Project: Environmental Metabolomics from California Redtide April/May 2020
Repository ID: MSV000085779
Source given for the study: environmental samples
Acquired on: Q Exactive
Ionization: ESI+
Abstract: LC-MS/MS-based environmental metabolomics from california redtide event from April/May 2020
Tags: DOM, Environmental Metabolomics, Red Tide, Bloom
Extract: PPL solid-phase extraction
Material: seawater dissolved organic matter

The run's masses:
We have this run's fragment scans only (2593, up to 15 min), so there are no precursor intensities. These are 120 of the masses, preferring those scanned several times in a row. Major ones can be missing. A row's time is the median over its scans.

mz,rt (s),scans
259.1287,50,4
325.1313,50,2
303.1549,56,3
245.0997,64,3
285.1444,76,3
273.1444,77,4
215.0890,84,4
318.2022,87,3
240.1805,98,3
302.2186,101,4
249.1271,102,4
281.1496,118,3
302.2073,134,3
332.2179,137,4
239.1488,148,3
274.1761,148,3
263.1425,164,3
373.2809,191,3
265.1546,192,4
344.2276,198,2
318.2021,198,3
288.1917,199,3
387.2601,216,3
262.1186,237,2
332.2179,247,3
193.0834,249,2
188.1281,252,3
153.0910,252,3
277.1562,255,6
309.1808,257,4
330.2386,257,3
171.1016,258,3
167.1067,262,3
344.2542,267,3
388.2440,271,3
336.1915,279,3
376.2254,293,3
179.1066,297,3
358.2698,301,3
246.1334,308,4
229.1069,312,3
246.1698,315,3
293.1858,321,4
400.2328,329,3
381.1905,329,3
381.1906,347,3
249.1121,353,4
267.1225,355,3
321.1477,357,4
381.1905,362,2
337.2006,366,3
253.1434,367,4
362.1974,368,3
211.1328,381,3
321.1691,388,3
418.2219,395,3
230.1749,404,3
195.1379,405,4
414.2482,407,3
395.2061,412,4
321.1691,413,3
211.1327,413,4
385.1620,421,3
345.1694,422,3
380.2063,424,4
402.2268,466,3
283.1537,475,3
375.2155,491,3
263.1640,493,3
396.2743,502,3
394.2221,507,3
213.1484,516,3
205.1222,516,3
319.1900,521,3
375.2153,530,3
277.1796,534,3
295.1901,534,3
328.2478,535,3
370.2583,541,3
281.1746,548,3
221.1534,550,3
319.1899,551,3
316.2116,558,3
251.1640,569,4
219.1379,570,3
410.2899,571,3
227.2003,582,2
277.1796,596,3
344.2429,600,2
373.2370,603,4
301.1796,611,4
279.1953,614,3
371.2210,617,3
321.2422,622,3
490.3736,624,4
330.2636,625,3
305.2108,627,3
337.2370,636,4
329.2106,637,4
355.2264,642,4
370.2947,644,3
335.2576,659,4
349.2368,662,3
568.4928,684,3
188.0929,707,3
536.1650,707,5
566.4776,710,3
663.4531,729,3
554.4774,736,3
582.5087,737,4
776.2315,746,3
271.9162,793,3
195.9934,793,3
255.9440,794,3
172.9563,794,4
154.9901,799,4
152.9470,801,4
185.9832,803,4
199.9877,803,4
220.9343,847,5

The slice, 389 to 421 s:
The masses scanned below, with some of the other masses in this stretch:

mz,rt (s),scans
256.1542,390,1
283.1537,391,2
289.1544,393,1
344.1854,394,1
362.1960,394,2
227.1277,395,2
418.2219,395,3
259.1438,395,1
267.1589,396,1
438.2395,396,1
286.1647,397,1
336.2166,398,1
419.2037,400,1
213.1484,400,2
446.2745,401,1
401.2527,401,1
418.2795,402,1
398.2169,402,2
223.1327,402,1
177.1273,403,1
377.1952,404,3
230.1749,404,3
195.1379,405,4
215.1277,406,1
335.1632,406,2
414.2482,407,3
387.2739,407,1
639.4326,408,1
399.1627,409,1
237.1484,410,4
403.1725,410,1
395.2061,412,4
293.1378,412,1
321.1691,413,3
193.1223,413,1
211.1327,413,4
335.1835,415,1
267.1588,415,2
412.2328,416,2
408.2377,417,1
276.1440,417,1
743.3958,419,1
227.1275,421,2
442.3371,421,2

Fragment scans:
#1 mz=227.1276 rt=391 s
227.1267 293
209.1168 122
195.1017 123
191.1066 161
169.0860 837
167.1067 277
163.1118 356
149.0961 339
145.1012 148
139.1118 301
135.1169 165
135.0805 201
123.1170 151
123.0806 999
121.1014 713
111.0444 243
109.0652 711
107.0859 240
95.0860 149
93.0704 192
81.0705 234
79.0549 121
Composition C12H19O4+; not identified further. Confidence 1.00.
Assigned peaks: 227.1267 C12H19O4+ precursor; 209.1168 C12H17O3+; 195.1017 C11H15O3+; 191.1066 C12H15O2+; 169.0860 C9H13O3+; 167.1067 C10H15O2+; 163.1118 C11H15O+; 149.0961 C10H13O+; 145.1012 C11H13+; 139.1118 C9H15O+; 135.1169 C10H15+; 135.0805 C9H11O+; 123.1170 C9H15+; 123.0806 C8H11O+; 111.0444 C6H7O2+; 109.0652 C7H9O+; 107.0859 C8H11+; 95.0860 C7H11+; 93.0704 C7H9+; 81.0705 C6H9+; 79.0549 C6H7+

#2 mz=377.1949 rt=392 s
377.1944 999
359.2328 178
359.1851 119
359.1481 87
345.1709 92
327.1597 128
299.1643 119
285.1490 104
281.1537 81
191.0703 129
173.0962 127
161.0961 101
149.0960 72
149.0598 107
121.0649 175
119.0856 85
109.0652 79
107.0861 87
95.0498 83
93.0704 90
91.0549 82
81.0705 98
Likely formula C21H28O6 ([M+H]+, ion C21H29O6+). Confidence 0.84.
Assigned peaks: 377.1944 C21H29O6+ precursor; 359.1851 C21H27O5+; 345.1709 C20H25O5+; 327.1597 C20H23O4+; 299.1643 C19H23O3+; 285.1490 C18H21O3+; 281.1537 C19H21O2+; 191.0703 C11H11O3+; 173.0962 C12H13O+; 161.0961 C11H13O+; 149.0960 C10H13O+; 149.0598 C9H9O2+; 121.0649 C8H9O+; 119.0856 C9H11+; 109.0652 C7H9O+; 107.0861 C8H11+; 95.0498 C6H7O+; 93.0704 C7H9+; 91.0549 C7H7+; 81.0705 C6H9+

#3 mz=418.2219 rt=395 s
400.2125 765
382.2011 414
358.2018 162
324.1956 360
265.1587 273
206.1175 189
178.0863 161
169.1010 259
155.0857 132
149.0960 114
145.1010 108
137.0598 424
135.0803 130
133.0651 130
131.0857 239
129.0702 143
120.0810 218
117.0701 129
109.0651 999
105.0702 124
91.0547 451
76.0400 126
Composition C23H32NO6+; not identified further. Confidence 0.98.
Assigned peaks: 400.2125 C23H30NO5+; 382.2011 C23H28NO4+; 358.2018 C21H28NO4+; 324.1956 C21H26NO2+; 265.1587 C19H21O+; 206.1175 C12H16NO2+; 178.0863 C10H12NO2+; 169.1010 C13H13+; 155.0857 C12H11+; 149.0960 C10H13O+; 145.1010 C11H13+; 137.0598 C8H9O2+; 135.0803 C9H11O+; 133.0651 C9H9O+; 131.0857 C10H11+; 129.0702 C10H9+; 120.0810 C8H10N+; 117.0701 C9H9+; 109.0651 C7H9O+; 105.0702 C8H9+; 91.0547 C7H7+; 76.0400 C2H6NO2+

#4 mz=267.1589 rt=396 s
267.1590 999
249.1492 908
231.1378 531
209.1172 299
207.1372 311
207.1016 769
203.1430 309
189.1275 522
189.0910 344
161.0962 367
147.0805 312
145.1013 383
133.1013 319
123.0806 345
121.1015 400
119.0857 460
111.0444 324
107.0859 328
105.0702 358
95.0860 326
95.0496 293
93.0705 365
Composition C15H23O4+; not identified further. Confidence 1.00.
Assigned peaks: 267.1590 C15H23O4+ precursor; 249.1492 C15H21O3+; 231.1378 C15H19O2+; 209.1172 C12H17O3+; 207.1372 C13H19O2+; 207.1016 C12H15O3+; 203.1430 C14H19O+; 189.1275 C13H17O+; 189.0910 C12H13O2+; 161.0962 C11H13O+; 147.0805 C10H11O+; 145.1013 C11H13+; 123.0806 C8H11O+; 119.0857 C9H11+; 111.0444 C6H7O2+; 107.0859 C8H11+; 105.0702 C8H9+; 95.0860 C7H11+; 95.0496 C6H7O+; 93.0705 C7H9+

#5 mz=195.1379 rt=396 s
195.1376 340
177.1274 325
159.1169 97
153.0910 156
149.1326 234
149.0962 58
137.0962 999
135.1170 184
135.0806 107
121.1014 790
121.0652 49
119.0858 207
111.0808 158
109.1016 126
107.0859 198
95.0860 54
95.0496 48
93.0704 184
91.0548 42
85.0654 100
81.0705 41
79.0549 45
Composition C12H19O2+; not identified further. Confidence 1.00.
Assigned peaks: 195.1376 C12H19O2+ precursor; 177.1274 C12H17O+; 159.1169 C12H15+; 153.0910 C9H13O2+; 149.1326 C11H17+; 149.0962 C10H13O+; 137.0962 C9H13O+; 135.1170 C10H15+; 135.0806 C9H11O+; 121.0652 C8H9O+; 119.0858 C9H11+; 111.0808 C7H11O+; 109.1016 C8H13+; 107.0859 C8H11+; 95.0860 C7H11+; 95.0496 C6H7O+; 93.0704 C7H9+; 91.0548 C7H7+; 85.0654 C5H9O+; 81.0705 C6H9+; 79.0549 C6H7+

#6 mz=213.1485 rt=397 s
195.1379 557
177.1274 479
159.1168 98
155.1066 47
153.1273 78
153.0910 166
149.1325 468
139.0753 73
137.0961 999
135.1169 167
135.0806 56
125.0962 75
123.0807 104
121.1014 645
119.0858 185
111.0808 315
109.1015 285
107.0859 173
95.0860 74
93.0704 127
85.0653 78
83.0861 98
Likely formula C12H20O3 ([M+H]+, ion C12H21O3+). Confidence 0.94.
Assigned peaks: 195.1379 C12H19O2+; 177.1274 C12H17O+; 159.1168 C12H15+; 155.1066 C9H15O2+; 153.1273 C10H17O+; 153.0910 C9H13O2+; 149.1325 C11H17+; 139.0753 C8H11O2+; 137.0961 C9H13O+; 135.1169 C10H15+; 135.0806 C9H11O+; 125.0962 C8H13O+; 123.0807 C8H11O+; 119.0858 C9H11+; 111.0808 C7H11O+; 109.1015 C8H13+; 107.0859 C8H11+; 95.0860 C7H11+; 93.0704 C7H9+; 85.0653 C5H9O+; 83.0861 C6H11+

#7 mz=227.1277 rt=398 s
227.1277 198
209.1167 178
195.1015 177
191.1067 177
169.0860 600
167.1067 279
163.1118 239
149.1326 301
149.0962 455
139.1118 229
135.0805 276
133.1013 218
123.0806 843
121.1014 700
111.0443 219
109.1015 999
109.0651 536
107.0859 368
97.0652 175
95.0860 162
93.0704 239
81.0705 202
Composition C12H19O4+; not identified further. Confidence 0.99.
Assigned peaks: 227.1277 C12H19O4+ precursor; 209.1167 C12H17O3+; 195.1015 C11H15O3+; 191.1067 C12H15O2+; 169.0860 C9H13O3+; 167.1067 C10H15O2+; 163.1118 C11H15O+; 149.1326 C11H17+; 149.0962 C10H13O+; 139.1118 C9H15O+; 135.0805 C9H11O+; 123.0806 C8H11O+; 111.0443 C6H7O2+; 109.1015 C8H13+; 109.0651 C7H9O+; 107.0859 C8H11+; 97.0652 C6H9O+; 95.0860 C7H11+; 93.0704 C7H9+; 81.0705 C6H9+

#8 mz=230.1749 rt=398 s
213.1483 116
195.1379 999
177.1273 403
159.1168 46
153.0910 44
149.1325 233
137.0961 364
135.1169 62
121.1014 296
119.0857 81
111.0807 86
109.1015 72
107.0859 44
Elutes with scan 6, and together they fit one molecule, C12H20O3, as [M+H]+ there and [M+NH4]+ here. That would make the ion C12H24NO3+.
Assigned peaks: 213.1483 C12H21O3+; 195.1379 C12H19O2+; 177.1273 C12H17O+; 153.0910 C9H13O2+; 137.0961 C9H13O+; 135.1169 C10H15+; 111.0807 C7H11O+; 109.1015 C8H13+; 107.0859 C8H11+

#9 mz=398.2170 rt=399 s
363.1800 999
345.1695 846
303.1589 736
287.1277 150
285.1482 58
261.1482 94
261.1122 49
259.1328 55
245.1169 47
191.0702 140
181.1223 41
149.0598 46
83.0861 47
Likely formula C20H28O7 ([M+NH4]+, ion C20H32NO7+). Confidence 0.98.
Assigned peaks: 363.1800 C20H27O6+; 345.1695 C20H25O5+; 303.1589 C18H23O4+; 287.1277 C17H19O4+; 285.1482 C18H21O3+; 261.1482 C16H21O3+; 191.0702 C11H11O3+; 181.1223 C11H17O2+; 149.0598 C9H9O2+; 83.0861 C6H11+

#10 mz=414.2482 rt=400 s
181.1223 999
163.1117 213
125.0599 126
Tentative composition C21H36NO7+. Confidence 0.76.
Assigned peaks: 181.1223 C11H17O2+; 163.1117 C11H15O+; 125.0599 C7H9O2+

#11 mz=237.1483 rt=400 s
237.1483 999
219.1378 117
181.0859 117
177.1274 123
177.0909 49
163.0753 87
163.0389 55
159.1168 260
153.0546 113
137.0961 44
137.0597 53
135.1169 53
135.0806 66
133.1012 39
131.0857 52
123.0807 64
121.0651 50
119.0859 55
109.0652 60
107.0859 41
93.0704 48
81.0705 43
Ion C14H21O3+; neutral C14H20O3, RDBE 5; structure open.
Assigned peaks: 237.1483 C14H21O3+ precursor; 219.1378 C14H19O2+; 181.0859 C10H13O3+; 177.1274 C12H17O+; 177.0909 C11H13O2+; 163.0753 C10H11O2+; 159.1168 C12H15+; 153.0546 C8H9O3+; 137.0961 C9H13O+; 137.0597 C8H9O2+; 135.1169 C10H15+; 135.0806 C9H11O+; 131.0857 C10H11+; 123.0807 C8H11O+; 121.0651 C8H9O+; 119.0859 C9H11+; 109.0652 C7H9O+; 107.0859 C8H11+; 93.0704 C7H9+; 81.0705 C6H9+

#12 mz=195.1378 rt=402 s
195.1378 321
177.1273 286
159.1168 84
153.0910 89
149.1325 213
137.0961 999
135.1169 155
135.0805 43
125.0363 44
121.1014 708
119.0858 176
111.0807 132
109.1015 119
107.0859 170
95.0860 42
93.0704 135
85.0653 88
Elutes with scan 6, and the two masses fit one molecule, C12H20O3, as [M+H]+ there and [M+H-H2O]+ here. So this ion is probably C12H19O2+.
Assigned peaks: 195.1378 C12H19O2+ precursor; 177.1273 C12H17O+; 159.1168 C12H15+; 153.0910 C9H13O2+; 149.1325 C11H17+; 137.0961 C9H13O+; 135.1169 C10H15+; 135.0805 C9H11O+; 119.0858 C9H11+; 111.0807 C7H11O+; 109.1015 C8H13+; 107.0859 C8H11+; 95.0860 C7H11+; 93.0704 C7H9+; 85.0653 C5H9O+

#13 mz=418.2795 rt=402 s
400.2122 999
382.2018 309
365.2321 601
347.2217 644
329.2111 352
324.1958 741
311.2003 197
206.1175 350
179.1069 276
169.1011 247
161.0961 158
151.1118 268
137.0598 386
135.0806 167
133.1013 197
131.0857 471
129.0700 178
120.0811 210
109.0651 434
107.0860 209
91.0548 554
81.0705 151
Composition C21H40NO7+; not identified further. This ion alone may not settle the call. Confidence 0.92.
Assigned peaks: 365.2321 C21H33O5+; 347.2217 C21H31O4+; 329.2111 C21H29O3+; 206.1175 C12H16NO2+; 179.1069 C11H15O2+; 169.1011 C13H13+; 161.0961 C11H13O+; 151.1118 C10H15O+; 137.0598 C8H9O2+; 135.0806 C9H11O+; 131.0857 C10H11+; 129.0700 C10H9+; 109.0651 C7H9O+; 107.0860 C8H11+; 91.0548 C7H7+; 81.0705 C6H9+

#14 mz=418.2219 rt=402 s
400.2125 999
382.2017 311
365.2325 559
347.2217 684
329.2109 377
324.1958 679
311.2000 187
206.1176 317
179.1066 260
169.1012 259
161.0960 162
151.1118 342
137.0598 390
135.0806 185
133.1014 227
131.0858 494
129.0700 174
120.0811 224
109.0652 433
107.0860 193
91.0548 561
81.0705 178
Composition C23H32NO6+; not identified further. Confidence 0.98.
Assigned peaks: 400.2125 C23H30NO5+; 382.2017 C23H28NO4+; 347.2217 C21H31O4+; 329.2109 C21H29O3+; 324.1958 C21H26NO2+; 311.2000 C21H27O2+; 206.1176 C12H16NO2+; 179.1066 C11H15O2+; 169.1012 C13H13+; 161.0960 C11H13O+; 151.1118 C10H15O+; 137.0598 C8H9O2+; 135.0806 C9H11O+; 131.0858 C10H11+; 129.0700 C10H9+; 120.0811 C8H10N+; 109.0652 C7H9O+; 107.0860 C8H11+; 91.0548 C7H7+; 81.0705 C6H9+

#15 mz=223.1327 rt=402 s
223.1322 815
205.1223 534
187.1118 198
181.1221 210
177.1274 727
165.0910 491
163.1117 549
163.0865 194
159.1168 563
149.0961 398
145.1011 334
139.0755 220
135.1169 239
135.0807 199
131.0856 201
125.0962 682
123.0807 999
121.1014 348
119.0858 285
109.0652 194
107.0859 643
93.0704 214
Level 3: related to the [M+H-H2O]+ ion of 9-Epiblumenol B, CC1=CC(=O)CC(C)(C)C1(O)CCC(C)O, with +O -H2 (+13.9793 Da). Ion formula C13H19O3+. The formula is firmer than the structure.
Assigned peaks: 223.1322 C13H19O3+ precursor; 205.1223 C13H17O2+; 187.1118 C13H15O+; 177.1274 C12H17O+; 165.0910 C10H13O2+; 163.1117 C11H15O+; 149.0961 C10H13O+; 145.1011 C11H13+; 139.0755 C8H11O2+; 135.1169 C10H15+; 135.0807 C9H11O+; 131.0856 C10H11+; 125.0962 C8H13O+; 123.0807 C8H11O+; 119.0858 C9H11+; 109.0652 C7H9O+; 107.0859 C8H11+; 93.0704 C7H9+

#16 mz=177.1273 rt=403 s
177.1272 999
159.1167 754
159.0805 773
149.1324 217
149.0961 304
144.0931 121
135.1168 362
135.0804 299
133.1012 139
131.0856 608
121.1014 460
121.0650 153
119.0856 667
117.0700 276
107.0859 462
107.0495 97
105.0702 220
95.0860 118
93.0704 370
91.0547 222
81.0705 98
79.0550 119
Elutes with scan 6, and the two masses fit one molecule, C12H20O3, as [M+H]+ there and [M+H-2H2O]+ here. That would make the ion C12H17O+.
Assigned peaks: 177.1272 C12H17O+ precursor; 159.1167 C12H15+; 149.1324 C11H17+; 149.0961 C10H13O+; 144.0931 C11H12+•; 135.1168 C10H15+; 135.0804 C9H11O+; 131.0856 C10H11+; 121.0650 C8H9O+; 119.0856 C9H11+; 117.0700 C9H9+; 107.0859 C8H11+; 107.0495 C7H7O+; 105.0702 C8H9+; 95.0860 C7H11+; 93.0704 C7H9+; 91.0547 C7H7+; 81.0705 C6H9+; 79.0550 C6H7+

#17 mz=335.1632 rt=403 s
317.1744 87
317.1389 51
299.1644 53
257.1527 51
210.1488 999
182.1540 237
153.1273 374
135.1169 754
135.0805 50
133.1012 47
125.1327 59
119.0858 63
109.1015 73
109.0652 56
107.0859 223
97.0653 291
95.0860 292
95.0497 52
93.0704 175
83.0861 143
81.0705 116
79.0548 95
[M+H]+ of C14H26N2O5S; best candidate, uncertain: CCCCCCCC=CC(=O)NCC(=O)NCCS(=O)(=O)O. This scan alone may not settle the call. Confidence 0.66.
Assigned peaks: 210.1488 C12H20NO2+; 182.1540 C11H20NO+; 153.1273 C10H17O+; 135.1169 C10H15+; 135.0805 C9H11O+; 125.1327 C9H17+; 119.0858 C9H11+; 109.1015 C8H13+; 109.0652 C7H9O+; 107.0859 C8H11+; 97.0653 C6H9O+; 95.0860 C7H11+; 95.0497 C6H7O+; 93.0704 C7H9+; 83.0861 C6H11+; 81.0705 C6H9+; 79.0548 C6H7+
Candidates for C14H26N2O5S [M+H]+, with the chance of each: CCCCCCCC=CC(=O)NCC(=O)NCCS(=O)(=O)O 0.66; other 0.34

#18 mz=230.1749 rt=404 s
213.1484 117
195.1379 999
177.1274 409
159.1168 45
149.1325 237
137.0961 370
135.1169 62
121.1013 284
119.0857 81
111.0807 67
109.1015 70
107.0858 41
Elutes with scan 6, and together they fit one molecule, C12H20O3, as [M+H]+ there and [M+NH4]+ here. That would make the ion C12H24NO3+.
Assigned peaks: 213.1484 C12H21O3+; 195.1379 C12H19O2+; 177.1274 C12H17O+; 159.1168 C12H15+; 149.1325 C11H17+; 137.0961 C9H13O+; 135.1169 C10H15+; 119.0857 C9H11+; 111.0807 C7H11O+; 109.1015 C8H13+; 107.0858 C8H11+

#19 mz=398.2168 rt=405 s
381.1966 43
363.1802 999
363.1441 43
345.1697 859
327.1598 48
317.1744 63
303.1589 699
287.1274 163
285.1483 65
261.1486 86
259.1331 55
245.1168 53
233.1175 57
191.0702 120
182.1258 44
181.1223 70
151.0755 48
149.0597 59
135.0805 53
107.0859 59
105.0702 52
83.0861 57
Likely formula C20H28O7 ([M+NH4]+, ion C20H32NO7+). Confidence 0.96.
Assigned peaks: 363.1802 C20H27O6+; 345.1697 C20H25O5+; 327.1598 C20H23O4+; 317.1744 C19H25O4+; 303.1589 C18H23O4+; 287.1274 C17H19O4+; 285.1483 C18H21O3+; 261.1486 C16H21O3+; 233.1175 C14H17O3+; 191.0702 C11H11O3+; 181.1223 C11H17O2+; 151.0755 C9H11O2+; 149.0597 C9H9O2+; 135.0805 C9H11O+; 107.0859 C8H11+; 105.0702 C8H9+; 83.0861 C6H11+

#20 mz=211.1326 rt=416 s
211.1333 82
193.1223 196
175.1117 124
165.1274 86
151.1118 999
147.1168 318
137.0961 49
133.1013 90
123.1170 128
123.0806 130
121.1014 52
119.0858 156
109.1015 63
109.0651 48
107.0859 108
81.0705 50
Likely formula C12H18O3 ([M+H]+, ion C12H19O3+). Confidence 0.86.
Assigned peaks: 211.1333 C12H19O3+ precursor; 193.1223 C12H17O2+; 175.1117 C12H15O+; 165.1274 C11H17O+; 151.1118 C10H15O+; 147.1168 C11H15+; 137.0961 C9H13O+; 123.1170 C9H15+; 123.0806 C8H11O+; 119.0858 C9H11+; 109.1015 C8H13+; 109.0651 C7H9O+; 107.0859 C8H11+; 81.0705 C6H9+

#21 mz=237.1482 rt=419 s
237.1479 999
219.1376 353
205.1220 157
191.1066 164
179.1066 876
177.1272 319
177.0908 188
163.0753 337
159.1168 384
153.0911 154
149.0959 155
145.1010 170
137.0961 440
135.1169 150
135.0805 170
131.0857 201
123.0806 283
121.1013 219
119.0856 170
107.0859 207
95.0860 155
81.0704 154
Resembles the [M+H-H2O]+ spectrum of Walleminone (C=C1CC(O)C(O)C(C)C(=O)CC2C1CC2(C)C, m/z 235.1693); the precursor differs by +O -CH2. Ion formula C14H21O3+. The formula is firmer than the structure.
Assigned peaks: 237.1479 C14H21O3+ precursor; 219.1376 C14H19O2+; 179.1066 C11H15O2+; 177.1272 C12H17O+; 177.0908 C11H13O2+; 163.0753 C10H11O2+; 159.1168 C12H15+; 149.0959 C10H13O+; 145.1010 C11H13+; 137.0961 C9H13O+; 135.1169 C10H15+; 135.0805 C9H11O+; 131.0857 C10H11+; 123.0806 C8H11O+; 119.0856 C9H11+; 107.0859 C8H11+; 95.0860 C7H11+; 81.0704 C6H9+

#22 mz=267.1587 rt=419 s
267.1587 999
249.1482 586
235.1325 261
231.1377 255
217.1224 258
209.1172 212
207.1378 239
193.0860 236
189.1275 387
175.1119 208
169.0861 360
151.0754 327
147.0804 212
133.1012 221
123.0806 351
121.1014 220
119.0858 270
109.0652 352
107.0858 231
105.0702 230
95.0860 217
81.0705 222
Composition C15H23O4+; not identified further. Confidence 1.00.
Assigned peaks: 267.1587 C15H23O4+ precursor; 249.1482 C15H21O3+; 235.1325 C14H19O3+; 231.1377 C15H19O2+; 217.1224 C14H17O2+; 209.1172 C12H17O3+; 207.1378 C13H19O2+; 193.0860 C11H13O3+; 189.1275 C13H17O+; 175.1119 C12H15O+; 169.0861 C9H13O3+; 151.0754 C9H11O2+; 147.0804 C10H11O+; 123.0806 C8H11O+; 119.0858 C9H11+; 109.0652 C7H9O+; 107.0858 C8H11+; 105.0702 C8H9+; 95.0860 C7H11+; 81.0705 C6H9+

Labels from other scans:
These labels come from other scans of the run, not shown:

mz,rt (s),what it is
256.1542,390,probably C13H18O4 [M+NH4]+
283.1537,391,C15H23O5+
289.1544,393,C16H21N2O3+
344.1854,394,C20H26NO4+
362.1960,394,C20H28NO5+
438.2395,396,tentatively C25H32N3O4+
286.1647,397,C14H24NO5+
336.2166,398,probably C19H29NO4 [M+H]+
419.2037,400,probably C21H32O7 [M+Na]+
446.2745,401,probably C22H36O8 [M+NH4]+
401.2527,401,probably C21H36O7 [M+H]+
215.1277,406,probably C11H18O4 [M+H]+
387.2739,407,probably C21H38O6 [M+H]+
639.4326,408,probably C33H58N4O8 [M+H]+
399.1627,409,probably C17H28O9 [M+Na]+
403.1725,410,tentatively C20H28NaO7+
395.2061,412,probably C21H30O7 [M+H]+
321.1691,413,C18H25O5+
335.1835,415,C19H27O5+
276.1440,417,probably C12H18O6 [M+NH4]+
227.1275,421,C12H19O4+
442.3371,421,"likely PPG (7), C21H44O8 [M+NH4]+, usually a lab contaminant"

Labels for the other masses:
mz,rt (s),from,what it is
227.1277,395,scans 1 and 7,C12H19O4+
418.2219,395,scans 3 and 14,C23H32NO6+
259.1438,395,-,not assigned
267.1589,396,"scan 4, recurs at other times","C15H23O4+ (perhaps background, or a peak's tail)"
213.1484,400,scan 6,probably C12H20O3 [M+H]+
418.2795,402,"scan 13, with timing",probably [M+NH4]+ of the molecule that gives 401.2527 (C21H36O7)
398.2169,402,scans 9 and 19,probably C20H28O7 [M+NH4]+
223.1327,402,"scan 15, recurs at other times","C13H19O3+ (perhaps background, or a peak's tail)"
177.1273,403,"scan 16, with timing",probably [M+H-2H2O]+ of the molecule that gives 213.1484 (C12H20O3)
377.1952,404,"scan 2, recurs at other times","probably C21H28O6 [M+H]+ (perhaps background, or a peak's tail)"
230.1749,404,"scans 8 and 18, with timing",probably [M+NH4]+ of the molecule that gives 213.1484 (C12H20O3)
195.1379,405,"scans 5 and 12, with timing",probably [M+H-H2O]+ of the molecule that gives 213.1484 (C12H20O3)
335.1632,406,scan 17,"tentatively CCCCCCCC=CC(=O)NCC(=O)NCCS(=O)(=O)O, C14H26N2O5S [M+H]+"
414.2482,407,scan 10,tentatively C21H36NO7+
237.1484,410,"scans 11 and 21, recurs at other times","C14H21O3+ (perhaps background, or a peak's tail)"
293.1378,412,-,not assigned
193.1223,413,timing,probably [M+H-H2O]+ of the molecule that gives 211.1327 (C12H18O3)
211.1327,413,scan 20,probably C12H18O3 [M+H]+
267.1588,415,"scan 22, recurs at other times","C15H23O4+ (perhaps background, or a peak's tail)"
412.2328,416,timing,probably [M+NH4]+ of the molecule that gives 395.2061 (C21H30O7)
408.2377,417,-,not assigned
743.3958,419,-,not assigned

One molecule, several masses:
- At 400 s, 4 masses probably come from one molecule, C12H20O3: 213.1484 [M+H]+, 230.1749 [M+NH4]+, 195.1379 [M+H-H2O]+ and 177.1273 [M+H-2H2O]+.
- At 401 s, 2 masses probably come from one molecule, C21H36O7: 401.2527 [M+H]+ and 418.2795 [M+NH4]+.
- At 412 s, 2 masses probably come from one molecule, C21H30O7: 395.2061 [M+H]+ and 412.2328 [M+NH4]+.
- At 413 s, 2 masses probably come from one molecule, C12H18O3: 211.1327 [M+H]+ and 193.1223 [M+H-H2O]+.